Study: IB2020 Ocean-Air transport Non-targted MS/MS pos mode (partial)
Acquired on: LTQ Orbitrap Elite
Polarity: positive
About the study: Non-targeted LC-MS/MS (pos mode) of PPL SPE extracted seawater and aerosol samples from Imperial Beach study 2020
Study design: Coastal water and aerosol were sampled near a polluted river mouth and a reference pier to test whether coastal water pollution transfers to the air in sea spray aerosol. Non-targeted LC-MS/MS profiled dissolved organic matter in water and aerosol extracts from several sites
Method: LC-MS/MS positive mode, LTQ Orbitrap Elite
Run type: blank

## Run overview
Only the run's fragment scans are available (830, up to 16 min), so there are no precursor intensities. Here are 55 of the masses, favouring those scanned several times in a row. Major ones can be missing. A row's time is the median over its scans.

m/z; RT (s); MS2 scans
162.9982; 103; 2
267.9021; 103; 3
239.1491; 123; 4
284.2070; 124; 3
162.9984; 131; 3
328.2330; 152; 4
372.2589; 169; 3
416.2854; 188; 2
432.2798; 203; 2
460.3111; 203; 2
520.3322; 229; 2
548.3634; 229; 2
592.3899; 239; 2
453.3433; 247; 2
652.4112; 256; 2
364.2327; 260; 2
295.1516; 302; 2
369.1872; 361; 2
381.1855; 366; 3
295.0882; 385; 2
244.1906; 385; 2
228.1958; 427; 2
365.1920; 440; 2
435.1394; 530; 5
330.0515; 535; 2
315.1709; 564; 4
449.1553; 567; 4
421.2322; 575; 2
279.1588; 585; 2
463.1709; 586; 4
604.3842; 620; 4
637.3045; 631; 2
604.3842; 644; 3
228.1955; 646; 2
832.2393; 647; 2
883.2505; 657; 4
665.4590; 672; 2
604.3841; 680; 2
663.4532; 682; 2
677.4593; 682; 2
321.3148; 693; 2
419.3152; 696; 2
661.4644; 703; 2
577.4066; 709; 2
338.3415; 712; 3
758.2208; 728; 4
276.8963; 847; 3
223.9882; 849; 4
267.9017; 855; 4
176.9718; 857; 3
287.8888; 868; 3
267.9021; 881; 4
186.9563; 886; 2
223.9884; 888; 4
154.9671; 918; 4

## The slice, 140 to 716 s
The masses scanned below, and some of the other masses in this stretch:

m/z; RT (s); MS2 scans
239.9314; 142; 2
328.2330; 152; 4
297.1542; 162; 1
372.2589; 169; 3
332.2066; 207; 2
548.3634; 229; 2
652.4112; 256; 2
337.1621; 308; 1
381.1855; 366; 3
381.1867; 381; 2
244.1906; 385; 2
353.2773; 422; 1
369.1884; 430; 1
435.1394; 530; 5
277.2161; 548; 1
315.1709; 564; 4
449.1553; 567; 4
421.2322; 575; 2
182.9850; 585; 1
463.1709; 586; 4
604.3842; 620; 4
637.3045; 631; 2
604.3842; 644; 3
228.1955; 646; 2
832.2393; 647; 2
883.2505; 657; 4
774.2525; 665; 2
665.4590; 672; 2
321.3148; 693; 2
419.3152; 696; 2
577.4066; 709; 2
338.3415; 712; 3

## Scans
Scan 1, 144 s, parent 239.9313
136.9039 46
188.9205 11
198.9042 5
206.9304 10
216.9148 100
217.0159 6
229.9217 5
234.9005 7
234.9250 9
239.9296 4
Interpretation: Reads as inorganic or metal-containing ion.

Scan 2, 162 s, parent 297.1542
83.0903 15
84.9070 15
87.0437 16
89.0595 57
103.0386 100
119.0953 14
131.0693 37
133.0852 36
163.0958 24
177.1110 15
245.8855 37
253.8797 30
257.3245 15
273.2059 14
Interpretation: Composition C12H25O8+; not identified further.
Peak formulas, by exact mass:
m/z 87.0437 C4H7O2+
m/z 89.0595 C4H9O2+
m/z 103.0386 C4H7O3+ (loss of C8H18O5)
m/z 131.0693 C6H11O3+ (loss of C6H14O5)
m/z 133.0852 C6H13O3+ (loss of C6H12O5)
m/z 163.0958 C7H15O4+ (loss of C5H10O4)
m/z 177.1110 C8H17O4+ (loss of C4H8O4)

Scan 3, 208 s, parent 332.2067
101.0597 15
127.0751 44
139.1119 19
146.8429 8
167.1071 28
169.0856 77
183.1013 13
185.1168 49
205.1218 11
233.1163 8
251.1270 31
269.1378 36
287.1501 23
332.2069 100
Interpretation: Likely formula C16H26O6 ([M+NH4]+, ion C16H30NO6+).
Peak formulas, by exact mass:
m/z 101.0597 C5H9O2+
m/z 127.0751 C7H11O2+
m/z 139.1119 C9H15O+ (loss of C7H15NO5)
m/z 167.1071 C10H15O2+ (loss of C6H15NO4)
m/z 169.0856 C9H13O3+ (loss of C7H17NO3)
m/z 183.1013 C10H15O3+ (loss of C6H15NO3)
m/z 185.1168 C10H17O3+ (loss of C6H13NO3)
m/z 205.1218 C13H17O2+
m/z 233.1163 C14H17O3+
m/z 251.1270 C14H19O4+
m/z 269.1378 C14H21O5+
m/z 332.2069 precursor

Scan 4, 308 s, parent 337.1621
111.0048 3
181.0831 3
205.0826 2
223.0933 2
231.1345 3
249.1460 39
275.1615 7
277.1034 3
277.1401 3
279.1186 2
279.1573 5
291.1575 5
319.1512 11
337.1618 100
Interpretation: Likely formula C16H26O6 ([M+Na]+, ion C16H26NaO6+).
Peak formulas, by exact mass:
m/z 111.0048 C3H4NaO3+
m/z 181.0831 C8H14NaO3+ (loss of C8H12O3)
m/z 205.0826 C10H14NaO3+ (loss of C6H12O3)
m/z 223.0933 C10H16NaO4+ (loss of C6H10O2)
m/z 231.1345 C13H20NaO2+ (loss of C3H6O4)
m/z 249.1460 C13H22NaO3+ (loss of C3H4O3)
m/z 275.1615 C15H24NaO3+ (loss of CH2O3)
m/z 277.1034 C13H18NaO5+ (loss of C3H8O)
m/z 277.1401 C14H22NaO4+ (loss of C2H4O2)
m/z 279.1186 C13H20NaO5+ (loss of C3H6O)
m/z 319.1512 C16H24NaO5+ (loss of H2O)
m/z 337.1618 precursor

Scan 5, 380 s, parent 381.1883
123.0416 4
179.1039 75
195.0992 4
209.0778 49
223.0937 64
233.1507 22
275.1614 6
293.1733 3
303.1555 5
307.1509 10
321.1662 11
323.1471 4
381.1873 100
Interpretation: Likely formula C18H30O7 ([M+Na]+, ion C18H30NaO7+).
Peak formulas, by exact mass:
m/z 123.0416 C5H8NaO2+
m/z 179.1039 C9H16NaO2+
m/z 195.0992 C9H16NaO3+ (loss of C9H14O4)
m/z 209.0778 C9H14NaO4+ (loss of C9H16O3)
m/z 223.0937 C10H16NaO4+ (loss of C8H14O3)
m/z 233.1507 C13H22NaO2+ (loss of C5H8O5)
m/z 275.1614 C15H24NaO3+ (loss of C3H6O4)
m/z 293.1733 C17H25O4+
m/z 303.1555 C16H24NaO4+ (loss of C2H6O3)
m/z 307.1509 C15H24NaO5+ (loss of C3H6O2)
m/z 321.1662 C16H26NaO5+ (loss of C2H4O2)
m/z 381.1873 precursor

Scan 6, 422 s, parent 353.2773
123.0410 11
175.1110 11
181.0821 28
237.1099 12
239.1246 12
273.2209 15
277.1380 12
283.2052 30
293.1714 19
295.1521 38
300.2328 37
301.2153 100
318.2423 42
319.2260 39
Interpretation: Unassigned.

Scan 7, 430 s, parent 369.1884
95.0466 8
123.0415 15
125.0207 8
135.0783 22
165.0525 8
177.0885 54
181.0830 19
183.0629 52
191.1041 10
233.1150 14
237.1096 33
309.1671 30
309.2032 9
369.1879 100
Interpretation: Likely formula C17H30O7 ([M+Na]+, ion C17H30NaO7+).
Peak formulas, by exact mass:
m/z 95.0466 C4H8NaO+
m/z 123.0415 C5H8NaO2+
m/z 125.0207 C4H6NaO3+
m/z 135.0783 C7H12NaO+
m/z 165.0525 C7H10NaO3+
m/z 177.0885 C9H14NaO2+ (loss of C8H16O5)
m/z 181.0830 C8H14NaO3+ (loss of C9H16O4)
m/z 183.0629 C7H12NaO4+ (loss of C10H18O3)
m/z 191.1041 C10H16NaO2+ (loss of C7H14O5)
m/z 233.1150 C12H18NaO3+ (loss of C5H12O4)
m/z 237.1096 C11H18NaO4+ (loss of C6H12O3)
m/z 309.1671 C15H26NaO5+ (loss of C2H4O2)
m/z 369.1879 precursor

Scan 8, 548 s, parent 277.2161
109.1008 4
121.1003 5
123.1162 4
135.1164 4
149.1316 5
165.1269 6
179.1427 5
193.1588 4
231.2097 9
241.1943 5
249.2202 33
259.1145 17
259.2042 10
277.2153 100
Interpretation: Composition C18H29O2+; not identified further. A better scan would help confirm this.
Peak formulas, by exact mass:
m/z 109.1008 C8H13+ (loss of C10H16O2)
m/z 121.1003 C9H13+ (loss of C9H16O2)
m/z 123.1162 C9H15+ (loss of C9H14O2)
m/z 135.1164 C10H15+ (loss of C8H14O2)
m/z 149.1316 C11H17+ (loss of C7H12O2)
m/z 165.1269 C11H17O+ (loss of C7H12O)
m/z 179.1427 C12H19O+ (loss of C6H10O)
m/z 193.1588 C13H21O+ (loss of C5H8O)
m/z 231.2097 C17H27+ (loss of CH2O2)
m/z 241.1943 C18H25+ (loss of 2 H2O)
m/z 249.2202 C17H29O+ (loss of CO)
m/z 259.2042 C18H27O+ (loss of H2O)
m/z 277.2153 precursor

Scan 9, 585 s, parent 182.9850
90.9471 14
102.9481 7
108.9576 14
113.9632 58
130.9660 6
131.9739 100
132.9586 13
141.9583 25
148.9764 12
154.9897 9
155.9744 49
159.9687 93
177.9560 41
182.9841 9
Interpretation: Reads as inorganic or metal-containing ion.

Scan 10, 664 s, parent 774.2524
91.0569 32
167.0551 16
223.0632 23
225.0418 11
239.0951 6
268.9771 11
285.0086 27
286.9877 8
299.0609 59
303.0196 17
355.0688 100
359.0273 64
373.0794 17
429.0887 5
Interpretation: Reads as siloxane background ion.

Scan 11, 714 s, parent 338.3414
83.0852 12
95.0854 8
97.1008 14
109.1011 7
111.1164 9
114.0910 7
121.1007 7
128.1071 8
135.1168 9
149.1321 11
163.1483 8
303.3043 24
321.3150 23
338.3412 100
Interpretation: Tentatively the lipid FA 22:1 amide (C22H43NO, [M+H]+).
Peak formulas, by exact mass:
m/z 83.0852 C6H11+
m/z 95.0854 C7H11+
m/z 97.1008 C7H13+
m/z 109.1011 C8H13+
m/z 111.1164 C8H15+
m/z 114.0910 C6H12NO+
m/z 121.1007 C9H13+
m/z 128.1071 C7H14NO+
m/z 135.1168 C10H15+
m/z 149.1321 C11H17+
m/z 163.1483 C12H19+
m/z 303.3043 C22H39+ (loss of H2O + NH3)
m/z 321.3150 C22H41O+ (loss of NH3)
m/z 338.3412 precursor

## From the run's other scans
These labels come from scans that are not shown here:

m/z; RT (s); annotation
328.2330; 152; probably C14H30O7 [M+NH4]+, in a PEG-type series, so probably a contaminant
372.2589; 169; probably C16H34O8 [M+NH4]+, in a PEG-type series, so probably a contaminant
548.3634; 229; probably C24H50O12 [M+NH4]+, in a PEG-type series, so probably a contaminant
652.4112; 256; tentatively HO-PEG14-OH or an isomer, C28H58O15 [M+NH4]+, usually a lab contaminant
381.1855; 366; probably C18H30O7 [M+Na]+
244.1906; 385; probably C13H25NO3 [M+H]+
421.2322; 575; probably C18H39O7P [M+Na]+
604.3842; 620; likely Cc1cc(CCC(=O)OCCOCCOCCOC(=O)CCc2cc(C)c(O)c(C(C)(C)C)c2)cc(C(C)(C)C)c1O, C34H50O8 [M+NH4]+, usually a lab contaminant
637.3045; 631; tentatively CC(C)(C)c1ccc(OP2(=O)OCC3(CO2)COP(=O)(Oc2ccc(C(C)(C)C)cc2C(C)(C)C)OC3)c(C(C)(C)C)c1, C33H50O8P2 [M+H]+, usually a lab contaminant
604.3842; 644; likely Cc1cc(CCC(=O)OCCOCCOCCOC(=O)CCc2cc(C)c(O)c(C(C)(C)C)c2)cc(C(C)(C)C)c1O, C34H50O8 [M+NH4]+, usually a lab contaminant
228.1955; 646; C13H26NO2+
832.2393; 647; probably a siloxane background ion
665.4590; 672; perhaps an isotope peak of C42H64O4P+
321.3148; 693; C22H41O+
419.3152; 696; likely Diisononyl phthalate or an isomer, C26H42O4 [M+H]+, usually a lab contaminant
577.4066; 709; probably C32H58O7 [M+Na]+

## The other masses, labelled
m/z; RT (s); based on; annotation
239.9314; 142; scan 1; probably an inorganic or metal-containing ion
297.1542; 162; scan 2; C12H25O8+
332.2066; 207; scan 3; probably C16H26O6 [M+NH4]+
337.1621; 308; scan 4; probably C16H26O6 [M+Na]+
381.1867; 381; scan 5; probably C18H30O7 [M+Na]+
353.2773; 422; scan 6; unlabelled
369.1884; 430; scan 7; probably C17H30O7 [M+Na]+
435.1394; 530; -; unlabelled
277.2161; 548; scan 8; probably C18H29O2+
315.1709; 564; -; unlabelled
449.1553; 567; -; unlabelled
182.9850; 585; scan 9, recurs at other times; probably an inorganic or metal-containing ion (perhaps background, or a peak's tail)
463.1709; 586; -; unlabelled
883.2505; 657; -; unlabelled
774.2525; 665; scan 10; probably a siloxane background ion
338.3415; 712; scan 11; tentatively FA 22:1 amide, C22H43NO [M+H]+, usually a lab contaminant